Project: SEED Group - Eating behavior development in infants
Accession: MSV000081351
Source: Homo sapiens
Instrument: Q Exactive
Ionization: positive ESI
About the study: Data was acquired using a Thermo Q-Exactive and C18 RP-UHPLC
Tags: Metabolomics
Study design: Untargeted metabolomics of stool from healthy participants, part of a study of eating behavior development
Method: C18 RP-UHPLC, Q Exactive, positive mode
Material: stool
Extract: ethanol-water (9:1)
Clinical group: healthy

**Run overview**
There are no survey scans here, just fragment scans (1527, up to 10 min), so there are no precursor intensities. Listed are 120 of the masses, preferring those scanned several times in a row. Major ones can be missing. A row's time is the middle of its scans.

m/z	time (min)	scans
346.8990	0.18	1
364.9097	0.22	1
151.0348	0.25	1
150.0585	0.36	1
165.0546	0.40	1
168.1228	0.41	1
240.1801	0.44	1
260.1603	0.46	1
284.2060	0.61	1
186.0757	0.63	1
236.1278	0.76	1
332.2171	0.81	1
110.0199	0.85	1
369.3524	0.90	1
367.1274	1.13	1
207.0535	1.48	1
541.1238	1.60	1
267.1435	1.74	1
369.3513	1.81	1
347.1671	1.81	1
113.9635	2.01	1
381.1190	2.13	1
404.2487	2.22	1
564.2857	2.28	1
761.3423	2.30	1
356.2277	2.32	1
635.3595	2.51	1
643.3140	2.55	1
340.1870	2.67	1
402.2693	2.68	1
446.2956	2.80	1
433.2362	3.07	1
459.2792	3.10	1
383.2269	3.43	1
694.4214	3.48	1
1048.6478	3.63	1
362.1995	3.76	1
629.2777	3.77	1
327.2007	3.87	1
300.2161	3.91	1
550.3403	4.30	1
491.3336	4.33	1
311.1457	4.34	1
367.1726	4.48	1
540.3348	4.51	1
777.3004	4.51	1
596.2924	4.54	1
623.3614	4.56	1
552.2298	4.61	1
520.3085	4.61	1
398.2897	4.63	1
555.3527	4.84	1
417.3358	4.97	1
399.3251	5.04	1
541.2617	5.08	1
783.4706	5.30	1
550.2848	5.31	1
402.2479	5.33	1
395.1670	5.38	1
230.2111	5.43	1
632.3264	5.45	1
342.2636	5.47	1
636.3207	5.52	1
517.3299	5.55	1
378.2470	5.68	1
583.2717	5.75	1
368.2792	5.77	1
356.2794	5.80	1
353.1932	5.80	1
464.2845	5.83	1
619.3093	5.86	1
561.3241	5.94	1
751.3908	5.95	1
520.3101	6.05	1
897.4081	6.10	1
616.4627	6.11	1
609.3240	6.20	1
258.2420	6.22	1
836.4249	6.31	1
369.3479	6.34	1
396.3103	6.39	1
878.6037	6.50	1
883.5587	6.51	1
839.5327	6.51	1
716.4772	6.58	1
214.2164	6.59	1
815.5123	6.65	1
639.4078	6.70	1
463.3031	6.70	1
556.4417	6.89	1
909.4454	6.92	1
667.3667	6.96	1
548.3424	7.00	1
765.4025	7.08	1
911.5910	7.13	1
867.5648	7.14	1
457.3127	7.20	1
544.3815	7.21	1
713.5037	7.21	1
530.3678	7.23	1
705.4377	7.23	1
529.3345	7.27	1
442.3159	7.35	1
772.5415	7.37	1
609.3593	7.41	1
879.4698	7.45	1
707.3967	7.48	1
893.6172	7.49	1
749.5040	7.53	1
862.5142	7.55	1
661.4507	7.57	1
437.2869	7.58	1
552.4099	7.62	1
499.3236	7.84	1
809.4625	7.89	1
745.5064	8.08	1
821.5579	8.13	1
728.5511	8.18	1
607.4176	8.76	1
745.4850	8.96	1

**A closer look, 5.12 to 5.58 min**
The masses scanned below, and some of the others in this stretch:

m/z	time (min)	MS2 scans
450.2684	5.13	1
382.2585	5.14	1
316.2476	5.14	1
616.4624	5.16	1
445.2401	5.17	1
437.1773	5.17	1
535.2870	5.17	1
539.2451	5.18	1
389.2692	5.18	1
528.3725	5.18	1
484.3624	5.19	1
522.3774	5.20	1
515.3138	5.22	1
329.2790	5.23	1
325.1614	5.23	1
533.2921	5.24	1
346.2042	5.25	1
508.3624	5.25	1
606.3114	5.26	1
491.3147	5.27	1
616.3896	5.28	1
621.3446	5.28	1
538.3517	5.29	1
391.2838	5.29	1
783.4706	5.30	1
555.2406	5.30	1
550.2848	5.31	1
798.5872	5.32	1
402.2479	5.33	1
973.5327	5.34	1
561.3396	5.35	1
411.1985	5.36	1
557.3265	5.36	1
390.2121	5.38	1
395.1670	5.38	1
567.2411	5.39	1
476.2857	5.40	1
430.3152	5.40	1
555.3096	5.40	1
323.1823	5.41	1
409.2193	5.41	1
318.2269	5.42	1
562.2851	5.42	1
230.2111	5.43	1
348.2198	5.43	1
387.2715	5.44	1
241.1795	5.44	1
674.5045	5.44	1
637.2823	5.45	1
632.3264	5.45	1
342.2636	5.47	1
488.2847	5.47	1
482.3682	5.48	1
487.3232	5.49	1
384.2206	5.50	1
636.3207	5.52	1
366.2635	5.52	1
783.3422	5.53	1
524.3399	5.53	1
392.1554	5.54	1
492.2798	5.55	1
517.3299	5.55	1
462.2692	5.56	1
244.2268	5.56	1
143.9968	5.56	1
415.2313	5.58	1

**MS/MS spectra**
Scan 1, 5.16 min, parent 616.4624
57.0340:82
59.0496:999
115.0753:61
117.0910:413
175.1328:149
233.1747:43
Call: [M+NH4]+ of C30H62O11, probably PPG (10), CC(O)COC(C)COC(C)COC(C)COC(C)COC(C)COC(C)COC(C)COC(C)COC(C)CO. Likely class: Organooxygen compounds.
Candidates for C30H62O11 [M+NH4]+, with the chance of each:
0.81 PPG (10), CC(O)COC(C)COC(C)COC(C)COC(C)COC(C)COC(C)COC(C)COC(C)COC(C)CO
0.06 CC(O)COC(C)COC(C)COC(C)COC(C)COCC(C)OCC(C)OCC(C)OCC(C)OCC(C)O
0.13 not listed
Peak formulas, by exact mass:
233.1747: C12H25O4+
175.1328: C9H19O3+
117.0910: C6H13O2+
115.0753: C6H11O2+
59.0496: C3H7O+
57.0340: C3H5O+

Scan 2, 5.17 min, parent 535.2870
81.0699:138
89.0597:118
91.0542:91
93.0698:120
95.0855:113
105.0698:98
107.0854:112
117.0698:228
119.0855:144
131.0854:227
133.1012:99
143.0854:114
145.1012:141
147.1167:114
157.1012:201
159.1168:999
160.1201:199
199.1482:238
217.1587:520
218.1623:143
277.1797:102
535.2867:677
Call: Low-mass fragments fit 159.1168 C12H15+, 157.1012 C12H13+, 147.1167 C11H15+, 145.1012 C11H13+, 143.0854 C11H11+, 131.0854 C10H11+, 119.0855 C9H11+, 117.0698 C9H9+, 107.0854 C8H11+, 105.0698 C8H9+, 95.0855 C7H11+, 93.0698 C7H9+, 91.0542 C7H7+, 89.0597 C4H9O2+, 81.0699 C6H9+.

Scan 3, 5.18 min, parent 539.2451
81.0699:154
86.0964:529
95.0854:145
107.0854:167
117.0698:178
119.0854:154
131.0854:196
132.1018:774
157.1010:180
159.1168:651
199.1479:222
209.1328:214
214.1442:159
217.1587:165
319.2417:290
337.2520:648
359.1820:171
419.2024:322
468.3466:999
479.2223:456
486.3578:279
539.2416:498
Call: Precursor loses C6H12O6 to 359.1820. Low-mass fragments fit 159.1168 C12H15+, 157.1010 C12H13+, 132.1018 C6H14NO2+, 131.0854 C10H11+, 119.0854 C9H11+, 117.0698 C9H9+, 107.0854 C8H11+, 95.0854 C7H11+, 86.0964 C5H12N+, 81.0699 C6H9+. Often a marker: 86.0964 (leucine or isoleucine immonium); isomers are possible.

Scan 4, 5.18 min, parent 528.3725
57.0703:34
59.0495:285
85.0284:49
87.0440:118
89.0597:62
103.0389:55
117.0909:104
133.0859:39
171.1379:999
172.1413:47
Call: Tentatively CCCCCCCC(=O)OCCOCCOCCOCCOCCOCCOCCOCCOC (C25H50O10, [M+NH4]+).
Candidates for C25H50O10 [M+NH4]+, with the chance of each:
0.53 CCCCCCCC(=O)OCCOCCOCCOCCOCCOCCOCCOCCOC
0.47 not listed
Peak formulas, by exact mass:
171.1379: C10H19O2+
117.0909: C6H13O2+
103.0389: C4H7O3+
89.0597: C4H9O2+
87.0440: C4H7O2+
85.0284: C4H5O2+
59.0495: C3H7O+

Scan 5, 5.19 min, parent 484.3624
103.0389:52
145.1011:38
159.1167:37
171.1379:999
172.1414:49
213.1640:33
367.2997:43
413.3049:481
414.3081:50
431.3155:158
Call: Likely formula C27H46O6 ([M+NH4]+, ion C27H50NO6+). Likely class: Steroids and steroid derivatives.
Candidates for C27H46O6 [M+NH4]+, with the chance of each:
0.12 CC(CCC(O)C(C)C(=O)O)C1CCC2C3C(O)CC4CC(O)CCC4(C)C3CC(O)C12C
0.06 CC(CCCC(C)(O)C(=O)O)C1CCC2C3C(O)CC4CC(O)CCC4(C)C3CC(O)C12C
0.03 CC(CCC(O)C(C)C1C(O)CC2C3C(O)CC4CC(O)CCC4(C)C3CCC21C)C(=O)O
0.79 not listed
Peak formulas, by exact mass:
431.3155: C27H43O4+
413.3049: C27H41O3+
367.2997: C26H39O+
171.1379: C10H19O2+
103.0389: C4H7O3+

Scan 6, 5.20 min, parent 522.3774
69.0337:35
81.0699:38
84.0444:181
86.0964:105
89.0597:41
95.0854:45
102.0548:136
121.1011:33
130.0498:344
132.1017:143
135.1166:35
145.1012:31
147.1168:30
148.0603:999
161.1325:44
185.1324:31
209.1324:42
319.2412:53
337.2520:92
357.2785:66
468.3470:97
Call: Likely formula C30H51NO6 ([M+H]+, ion C30H52NO6+). Likely class: Steroids and steroid derivatives.
Peak formulas, by exact mass:
468.3470: C30H46NO3+
357.2785: C24H37O2+
209.1324: C16H17+
161.1325: C12H17+
148.0603: C5H10NO4+
132.1017: C6H14NO2+
130.0498: C5H8NO3+
102.0548: C4H8NO2+
95.0854: C7H11+
86.0964: C5H12N+
84.0444: C4H6NO+

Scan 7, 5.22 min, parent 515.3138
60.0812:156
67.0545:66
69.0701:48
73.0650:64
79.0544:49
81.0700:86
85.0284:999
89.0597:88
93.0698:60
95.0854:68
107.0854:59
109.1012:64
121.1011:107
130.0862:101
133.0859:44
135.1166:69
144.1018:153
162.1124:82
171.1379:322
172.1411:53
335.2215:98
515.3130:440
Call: Tentative formulas, best first: C26H47N2O6S+ 0.60. If C26H47N2O6S+: peaks explained: 335.2215 C20H31O4+, 171.1379 C10H19O2+, 162.1124 C7H16NO3+, 144.1018 C7H14NO2+, 135.1166 C10H15+, 130.0862 C6H12NO2+, 121.1011 C9H13+, 109.1012 C8H13+, 107.0854 C8H11+, 95.0854 C7H11+, 93.0698 C7H9+, 85.0284 C4H5O2+, 81.0700 C6H9+, 79.0544 C6H7+, 73.0650 C4H9O+, 69.0701 C5H9+, 67.0545 C5H7+, 60.0812 C3H10N+.

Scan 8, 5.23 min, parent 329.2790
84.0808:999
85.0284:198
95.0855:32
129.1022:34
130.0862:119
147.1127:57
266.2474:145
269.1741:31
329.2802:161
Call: Likely formula C18H36N2O3 ([M+H]+, ion C18H37N2O3+).
Candidates for C18H36N2O3 [M+H]+, with the chance of each:
0.19 Lauroyl Lysine, CCCCCCCCCCCC(=O)NCCCCC(N)C(=O)O
0.08 Lys-C12:0, CCCCCCCCCCCC(=O)NC(CCCCN)C(=O)O
0.73 not listed
Peak formulas, by exact mass:
329.2802: C18H37N2O3+ precursor
266.2474: C17H32NO+
147.1127: C6H15N2O2+
130.0862: C6H12NO2+
85.0284: C4H5O2+
84.0808: C5H10N+

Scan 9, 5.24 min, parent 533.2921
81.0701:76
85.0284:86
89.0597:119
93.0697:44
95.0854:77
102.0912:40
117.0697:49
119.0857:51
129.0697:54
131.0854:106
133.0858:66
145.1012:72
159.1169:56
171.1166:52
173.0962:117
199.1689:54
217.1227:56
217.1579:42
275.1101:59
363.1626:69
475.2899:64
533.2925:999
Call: Tentative composition C24H46NaO11+.
Candidates for C24H46O11 [M+Na]+, with the chance of each:
0.38 CCCCCCCC(=O)OCCOCCOCCOCCOCCOCCOCCOCC(=O)O
0.62 not listed
Peak formulas, by exact mass:
533.2925: C24H46NaO11+ precursor
475.2899: C24H43O9+
363.1626: C14H28NaO9+
275.1101: C10H20NaO7+
217.1579: C15H21O+
217.1227: C14H17O2+
199.1689: C12H23O2+
173.0962: C12H13O+
171.1166: C13H15+
159.1169: C12H15+
145.1012: C11H13+
131.0854: C10H11+
129.0697: C10H9+
119.0857: C9H11+
117.0697: C9H9+
95.0854: C7H11+
93.0697: C7H9+
89.0597: C4H9O2+
85.0284: C4H5O2+
81.0701: C6H9+

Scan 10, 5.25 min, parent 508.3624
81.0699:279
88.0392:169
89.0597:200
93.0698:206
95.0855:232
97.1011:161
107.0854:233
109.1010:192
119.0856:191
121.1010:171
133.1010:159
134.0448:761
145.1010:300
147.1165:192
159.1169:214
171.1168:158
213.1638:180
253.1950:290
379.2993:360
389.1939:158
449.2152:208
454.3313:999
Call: Likely formula C29H49NO6 ([M+H]+, ion C29H50NO6+). Likely class: Steroids and steroid derivatives.
Candidates for C29H49NO6 [M+H]+, with the chance of each:
0.12 CC(CCCC(C)C1CCC2C3C(O)CC4CC(O)CCC4(C)C3CC(O)C12C)C(=O)NCC(=O)O (in silico)
0.88 not listed
Peak formulas, by exact mass:
454.3313: C29H44NO3+
379.2993: C27H39O+
253.1950: C19H25+
213.1638: C16H21+
171.1168: C13H15+
159.1169: C12H15+
147.1165: C11H15+
145.1010: C11H13+
134.0448: C4H8NO4+
121.1010: C9H13+
119.0856: C9H11+
109.1010: C8H13+
107.0854: C8H11+
97.1011: C7H13+
95.0855: C7H11+
93.0698: C7H9+
88.0392: C3H6NO2+
81.0699: C6H9+

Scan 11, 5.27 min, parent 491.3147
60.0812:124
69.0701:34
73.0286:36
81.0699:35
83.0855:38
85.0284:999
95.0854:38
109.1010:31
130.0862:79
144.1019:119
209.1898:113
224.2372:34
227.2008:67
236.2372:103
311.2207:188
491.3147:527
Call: Low-mass fragments fit 144.1019 C7H14NO2+, 130.0862 C6H12NO2+, 85.0284 C4H5O2+, 60.0812 C3H10N+. Often a marker: 85.0284 (the acylcarnitine marker); isomers are possible. Tentative formulas, best first: C24H47N2O6S+ 0.26.

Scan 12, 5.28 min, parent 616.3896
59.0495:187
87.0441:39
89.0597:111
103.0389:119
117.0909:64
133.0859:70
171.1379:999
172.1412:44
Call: [M+NH4]+ of C28H54O13, probably CCCCCCCC(=O)OCCOCCOCCOCCOCCOCCOCCOCCOCCOCC(=O)O. Likely class: Carboxylic acids and derivatives.
Candidates for C28H54O13 [M+NH4]+, with the chance of each:
0.74 CCCCCCCC(=O)OCCOCCOCCOCCOCCOCCOCCOCCOCCOCC(=O)O
0.04 CCCCC(CC)C(=O)OCCOCCOCCOCCOCCOCCOCCOCCOCCOCC(=O)O
0.22 not listed
Peak formulas, by exact mass:
171.1379: C10H19O2+
117.0909: C6H13O2+
103.0389: C4H7O3+
89.0597: C4H9O2+
59.0495: C3H7O+

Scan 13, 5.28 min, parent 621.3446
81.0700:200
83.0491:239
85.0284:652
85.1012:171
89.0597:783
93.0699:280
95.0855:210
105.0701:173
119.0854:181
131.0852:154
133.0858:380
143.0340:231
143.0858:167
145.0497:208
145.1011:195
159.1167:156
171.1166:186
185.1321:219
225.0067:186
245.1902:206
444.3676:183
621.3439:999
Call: Elutes with scan 12, and together they fit one molecule, C28H54O13, as [M+NH4]+ there and [M+Na]+ here. Tentatively CCCCCCCC(=O)OCCOCCOCCOCCOCCOCCOCCOCCOCCOCC(=O)O (C28H54O13, [M+Na]+). Likely class: Carboxylic acids and derivatives. This ion alone may not settle the call.
Peak formulas, by exact mass:
621.3439: C28H54NaO13+ precursor
245.1902: C17H25O+
185.1321: C14H17+
171.1166: C13H15+
159.1167: C12H15+
145.1011: C11H13+
145.0497: C6H9O4+
143.0858: C11H11+
143.0340: C6H7O4+
131.0852: C10H11+
119.0854: C9H11+
105.0701: C8H9+
95.0855: C7H11+
93.0699: C7H9+
89.0597: C4H9O2+
85.1012: C6H13+
85.0284: C4H5O2+
83.0491: C5H7O+
81.0700: C6H9+

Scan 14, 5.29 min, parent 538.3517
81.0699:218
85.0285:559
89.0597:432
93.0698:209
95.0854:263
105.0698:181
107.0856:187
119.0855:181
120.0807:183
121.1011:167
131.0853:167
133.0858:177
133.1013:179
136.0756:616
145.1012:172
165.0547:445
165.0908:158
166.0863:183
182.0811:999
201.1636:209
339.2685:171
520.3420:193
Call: Likely formula C33H47NO5 ([M+H]+, ion C33H48NO5+). Likely class: Steroids and steroid derivatives.
Peak formulas, by exact mass:
520.3420: C33H46NO4+
339.2685: C24H35O+
201.1636: C15H21+
182.0811: C9H12NO3+
166.0863: C9H12NO2+
165.0908: C10H13O2+
165.0547: C9H9O3+
145.1012: C11H13+
136.0756: C8H10NO+
131.0853: C10H11+
121.1011: C9H13+
120.0807: C8H10N+
119.0855: C9H11+
107.0856: C8H11+
105.0698: C8H9+
95.0854: C7H11+
93.0698: C7H9+
85.0285: C4H5O2+
81.0699: C6H9+

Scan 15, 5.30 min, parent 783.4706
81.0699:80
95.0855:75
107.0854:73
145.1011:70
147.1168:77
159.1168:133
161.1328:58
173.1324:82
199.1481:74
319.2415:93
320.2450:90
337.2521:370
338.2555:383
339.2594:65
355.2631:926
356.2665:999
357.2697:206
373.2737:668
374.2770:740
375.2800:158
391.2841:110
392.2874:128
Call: Tentative composition C36H72NaO16+. This ion alone may not settle the call.

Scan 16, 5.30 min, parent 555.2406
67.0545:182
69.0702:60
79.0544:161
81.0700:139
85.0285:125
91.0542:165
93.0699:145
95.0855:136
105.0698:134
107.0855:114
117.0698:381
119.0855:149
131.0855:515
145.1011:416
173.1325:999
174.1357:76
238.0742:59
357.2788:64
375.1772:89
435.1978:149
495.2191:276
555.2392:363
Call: Likely formula C25H40O12 ([M+Na]+, ion C25H40NaO12+). This ion alone may not settle the call.
Peak formulas, by exact mass:
555.2392: C25H40NaO12+ precursor
495.2191: C23H36NaO10+
435.1978: C21H32NaO8+
375.1772: C19H28NaO6+
173.1325: C13H17+
145.1011: C11H13+
131.0855: C10H11+
119.0855: C9H11+
117.0698: C9H9+
107.0855: C8H11+
105.0698: C8H9+
95.0855: C7H11+
93.0699: C7H9+
91.0542: C7H7+
85.0285: C4H5O2+
81.0700: C6H9+
79.0544: C6H7+
69.0702: C5H9+
67.0545: C5H7+

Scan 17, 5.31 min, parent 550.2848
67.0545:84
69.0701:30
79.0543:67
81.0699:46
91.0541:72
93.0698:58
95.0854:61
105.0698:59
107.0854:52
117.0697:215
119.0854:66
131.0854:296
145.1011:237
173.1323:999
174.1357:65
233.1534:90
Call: Comes out with scan 16, and the two masses fit one molecule, C25H40O12, as [M+Na]+ there and [M+NH4]+ here. The ion is then C25H44NO12+.
Peak formulas, by exact mass:
233.1534: C15H21O2+
173.1323: C13H17+
145.1011: C11H13+
131.0854: C10H11+
119.0854: C9H11+
117.0697: C9H9+
107.0854: C8H11+
105.0698: C8H9+
95.0854: C7H11+
93.0698: C7H9+
91.0541: C7H7+
81.0699: C6H9+
79.0543: C6H7+
67.0545: C5H7+

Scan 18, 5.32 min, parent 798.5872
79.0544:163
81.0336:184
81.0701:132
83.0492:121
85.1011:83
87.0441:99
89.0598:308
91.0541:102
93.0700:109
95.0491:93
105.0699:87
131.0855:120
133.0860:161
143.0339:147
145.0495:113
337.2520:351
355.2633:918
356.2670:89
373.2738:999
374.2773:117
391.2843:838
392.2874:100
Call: Composition C48H80NO8+; not identified further. This ion alone may not settle the call.
Peak formulas, by exact mass:
391.2843: C24H39O4+
373.2738: C24H37O3+
355.2633: C24H35O2+
337.2520: C24H33O+
145.0495: C6H9O4+
143.0339: C6H7O4+
131.0855: C10H11+
105.0699: C8H9+
95.0491: C6H7O+
93.0700: C7H9+
91.0541: C7H7+
87.0441: C4H7O2+
85.1011: C6H13+
83.0492: C5H7O+
81.0701: C6H9+
81.0336: C5H5O+
79.0544: C6H7+

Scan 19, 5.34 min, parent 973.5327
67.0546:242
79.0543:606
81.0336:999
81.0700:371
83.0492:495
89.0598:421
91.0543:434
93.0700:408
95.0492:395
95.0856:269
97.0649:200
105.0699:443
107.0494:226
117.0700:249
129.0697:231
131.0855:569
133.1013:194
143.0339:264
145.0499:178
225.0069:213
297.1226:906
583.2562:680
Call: Low-mass fragments fit 143.0339 C6H7O4+, 131.0855 C10H11+, 129.0697 C10H9+, 117.0700 C9H9+, 107.0494 C7H7O+, 105.0699 C8H9+, 97.0649 C6H9O+, 95.0856 C7H11+, 95.0492 C6H7O+, 93.0700 C7H9+, 91.0543 C7H7+, 89.0598 C4H9O2+, 83.0492 C5H7O+, 81.0700 C6H9+, 81.0336 C5H5O+, 79.0543 C6H7+, 67.0546 C5H7+. Often a marker: 91.0543 (benzyl or tropylium), 89.0598 (polyethylene glycol unit); isomers are possible.

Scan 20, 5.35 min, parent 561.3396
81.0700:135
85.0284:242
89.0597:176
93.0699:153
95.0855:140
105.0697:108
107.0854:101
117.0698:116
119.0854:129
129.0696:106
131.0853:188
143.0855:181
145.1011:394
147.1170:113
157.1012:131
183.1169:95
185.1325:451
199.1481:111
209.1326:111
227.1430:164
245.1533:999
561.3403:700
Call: Likely formula C30H50O8 ([M+Na]+, ion C30H50NaO8+).
Peak formulas, by exact mass:
561.3403: C30H50NaO8+ precursor
245.1533: C16H21O2+
227.1430: C16H19O+
209.1326: C16H17+
199.1481: C15H19+
185.1325: C14H17+
183.1169: C14H15+
157.1012: C12H13+
147.1170: C11H15+
145.1011: C11H13+
143.0855: C11H11+
131.0853: C10H11+
129.0696: C10H9+
119.0854: C9H11+
117.0698: C9H9+
107.0854: C8H11+
105.0697: C8H9+
95.0855: C7H11+
93.0699: C7H9+
85.0284: C4H5O2+
81.0700: C6H9+

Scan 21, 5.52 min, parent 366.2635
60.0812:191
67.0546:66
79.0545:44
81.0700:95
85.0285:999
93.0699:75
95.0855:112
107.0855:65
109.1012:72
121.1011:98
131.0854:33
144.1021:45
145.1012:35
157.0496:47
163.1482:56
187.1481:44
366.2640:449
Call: Composition C21H36NO4+; not identified further. Likely class: Fatty Acyls.
Peak formulas, by exact mass:
366.2640: C21H36NO4+ precursor
187.1481: C14H19+
163.1482: C12H19+
157.0496: C7H9O4+
144.1021: C7H14NO2+
121.1011: C9H13+
109.1012: C8H13+
107.0855: C8H11+
95.0855: C7H11+
93.0699: C7H9+
85.0285: C4H5O2+
81.0700: C6H9+
79.0545: C6H7+
67.0546: C5H7+
60.0812: C3H10N+

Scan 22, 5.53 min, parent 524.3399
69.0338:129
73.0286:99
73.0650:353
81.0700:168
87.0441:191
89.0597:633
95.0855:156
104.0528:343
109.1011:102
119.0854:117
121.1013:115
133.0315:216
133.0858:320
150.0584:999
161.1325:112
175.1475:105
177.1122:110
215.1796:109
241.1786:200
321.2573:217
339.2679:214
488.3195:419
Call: [M+H]+ of C29H49NO5S; probably Met-CDCA, CSCCC(NC(=O)CCC(C)C1CCC2C3C(O)CC4CC(O)CCC4(C)C3CCC12C)C(=O)O or a near isomer.
Peak formulas, by exact mass:
488.3195: C29H46NO3S+
339.2679: C24H35O+
215.1796: C16H23+
175.1475: C13H19+
161.1325: C12H17+
150.0584: C5H12NO2S+
133.0315: C5H9O2S+
121.1013: C9H13+
119.0854: C9H11+
109.1011: C8H13+
104.0528: C4H10NS+
95.0855: C7H11+
87.0441: C4H7O2+
81.0700: C6H9+
73.0650: C4H9O+
73.0286: C3H5O2+
69.0338: C4H5O+

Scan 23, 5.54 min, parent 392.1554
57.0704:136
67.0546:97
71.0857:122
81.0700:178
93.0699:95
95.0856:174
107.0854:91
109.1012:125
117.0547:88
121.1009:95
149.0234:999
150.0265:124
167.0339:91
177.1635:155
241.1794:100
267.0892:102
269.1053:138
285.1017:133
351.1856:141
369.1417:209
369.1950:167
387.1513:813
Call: Low-mass fragments fit 121.1009 C9H13+, 117.0547 C5H9O3+, 109.1012 C8H13+, 107.0854 C8H11+, 95.0856 C7H11+, 93.0699 C7H9+, 81.0700 C6H9+, 71.0857 C5H11+, 67.0546 C5H7+, 57.0704 C4H9+.

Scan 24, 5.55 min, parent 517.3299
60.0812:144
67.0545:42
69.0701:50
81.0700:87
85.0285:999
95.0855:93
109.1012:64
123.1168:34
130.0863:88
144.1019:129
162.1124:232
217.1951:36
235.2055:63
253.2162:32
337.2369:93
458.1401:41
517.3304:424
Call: Tentative formulas, best first: C26H49N2O6S+ 0.67. If C26H49N2O6S+: peaks explained: 337.2369 C20H33O4+, 235.2055 C16H27O+, 162.1124 C7H16NO3+, 144.1019 C7H14NO2+, 130.0863 C6H12NO2+, 109.1012 C8H13+, 95.0855 C7H11+, 85.0285 C4H5O2+, 81.0700 C6H9+, 69.0701 C5H9+, 67.0545 C5H7+, 60.0812 C3H10N+.

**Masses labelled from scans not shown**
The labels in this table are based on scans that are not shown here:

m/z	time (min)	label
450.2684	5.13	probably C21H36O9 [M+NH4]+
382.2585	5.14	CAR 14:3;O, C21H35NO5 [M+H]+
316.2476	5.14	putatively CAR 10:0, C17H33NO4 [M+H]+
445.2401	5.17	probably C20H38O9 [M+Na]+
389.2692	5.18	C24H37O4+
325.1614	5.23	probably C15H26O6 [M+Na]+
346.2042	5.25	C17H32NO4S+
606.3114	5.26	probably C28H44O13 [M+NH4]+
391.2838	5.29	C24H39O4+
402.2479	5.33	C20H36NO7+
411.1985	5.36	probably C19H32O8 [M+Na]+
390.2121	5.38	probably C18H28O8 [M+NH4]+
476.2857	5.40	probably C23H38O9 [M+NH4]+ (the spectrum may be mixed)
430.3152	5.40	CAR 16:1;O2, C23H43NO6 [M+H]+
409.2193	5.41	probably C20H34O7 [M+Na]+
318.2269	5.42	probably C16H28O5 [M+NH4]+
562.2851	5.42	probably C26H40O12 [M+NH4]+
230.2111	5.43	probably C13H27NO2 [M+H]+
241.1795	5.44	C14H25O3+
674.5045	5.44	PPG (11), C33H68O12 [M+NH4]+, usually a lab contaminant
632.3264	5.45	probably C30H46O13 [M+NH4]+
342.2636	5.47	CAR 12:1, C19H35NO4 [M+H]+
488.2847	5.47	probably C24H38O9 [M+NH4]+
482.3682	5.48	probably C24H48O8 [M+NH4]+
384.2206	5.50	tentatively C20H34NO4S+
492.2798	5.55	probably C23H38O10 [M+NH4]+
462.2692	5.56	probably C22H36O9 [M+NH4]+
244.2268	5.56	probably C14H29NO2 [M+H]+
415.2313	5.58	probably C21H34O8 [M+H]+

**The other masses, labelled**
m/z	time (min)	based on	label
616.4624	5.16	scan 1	likely PPG (10), C30H62O11 [M+NH4]+, usually a lab contaminant
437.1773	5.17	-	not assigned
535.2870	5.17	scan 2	not assigned
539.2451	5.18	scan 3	not assigned
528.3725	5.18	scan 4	tentatively CCCCCCCC(=O)OCCOCCOCCOCCOCCOCCOCCOCCOC, C25H50O10 [M+NH4]+, usually a lab contaminant
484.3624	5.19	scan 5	probably C27H46O6 [M+NH4]+
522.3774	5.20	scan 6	probably C30H51NO6 [M+H]+
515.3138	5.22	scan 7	not assigned
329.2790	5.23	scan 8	probably C18H36N2O3 [M+H]+
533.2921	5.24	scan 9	tentatively C24H46NaO11+
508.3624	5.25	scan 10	probably C29H49NO6 [M+H]+
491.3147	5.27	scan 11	not assigned
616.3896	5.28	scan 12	likely CCCCCCCC(=O)OCCOCCOCCOCCOCCOCCOCCOCCOCCOCC(=O)O, C28H54O13 [M+NH4]+, usually a lab contaminant
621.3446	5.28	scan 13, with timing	probably [M+Na]+ of the molecule that gives 616.3896 (C28H54O13), usually a lab contaminant
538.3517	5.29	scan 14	probably C33H47NO5 [M+H]+
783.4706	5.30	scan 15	tentatively C36H72NaO16+
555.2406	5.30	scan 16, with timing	probably [M+Na]+ of the molecule that gives 550.2848 (C25H40O12)
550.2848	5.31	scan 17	probably C25H40O12 [M+NH4]+
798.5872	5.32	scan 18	probably C48H80NO8+
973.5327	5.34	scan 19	not assigned
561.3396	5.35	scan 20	probably C30H50O8 [M+Na]+
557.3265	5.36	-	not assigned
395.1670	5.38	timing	probably [M+Na]+ of the molecule that gives 390.2121 (C18H28O8)
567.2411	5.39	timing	probably [M+Na]+ of the molecule that gives 562.2851 (C26H40O12)
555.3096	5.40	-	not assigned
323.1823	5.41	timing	probably [M+Na]+ of the molecule that gives 318.2269 (C16H28O5)
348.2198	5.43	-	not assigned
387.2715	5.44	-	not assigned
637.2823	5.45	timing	probably [M+Na]+ of the molecule that gives 632.3264 (C30H46O13)
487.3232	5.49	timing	probably [M+Na]+ of the molecule that gives 482.3682 (C24H48O8)
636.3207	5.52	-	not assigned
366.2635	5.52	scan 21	C21H36NO4+
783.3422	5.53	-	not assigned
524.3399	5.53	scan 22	likely Met-CDCA or an isomer, C29H49NO5S [M+H]+
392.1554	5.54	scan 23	not assigned
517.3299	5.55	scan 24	not assigned
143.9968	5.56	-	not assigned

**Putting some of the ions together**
- At 5.28 min, 2 masses probably come from one molecule, likely CCCCCCCC(=O)OCCOCCOCCOCCOCCOCCOCCOCCOCCOCC(=O)O (C28H54O13), usually a lab contaminant: 616.3896 [M+NH4]+ and 621.3446 [M+Na]+.
- At 5.31 min, 2 masses probably come from one molecule, C25H40O12: 550.2848 [M+NH4]+ and 555.2406 [M+Na]+.
- At 5.38 min, 2 masses probably come from one molecule, C18H28O8: 390.2121 [M+NH4]+ and 395.1670 [M+Na]+.
- At 5.42 min, 2 masses probably come from one molecule, C16H28O5: 318.2269 [M+NH4]+ and 323.1823 [M+Na]+.
- At 5.42 min, 2 masses probably come from one molecule, C26H40O12: 562.2851 [M+NH4]+ and 567.2411 [M+Na]+.
- At 5.45 min, 2 masses probably come from one molecule, C30H46O13: 632.3264 [M+NH4]+ and 637.2823 [M+Na]+.
- At 5.48 min, 2 masses probably come from one molecule, C24H48O8: 482.3682 [M+NH4]+ and 487.3232 [M+Na]+.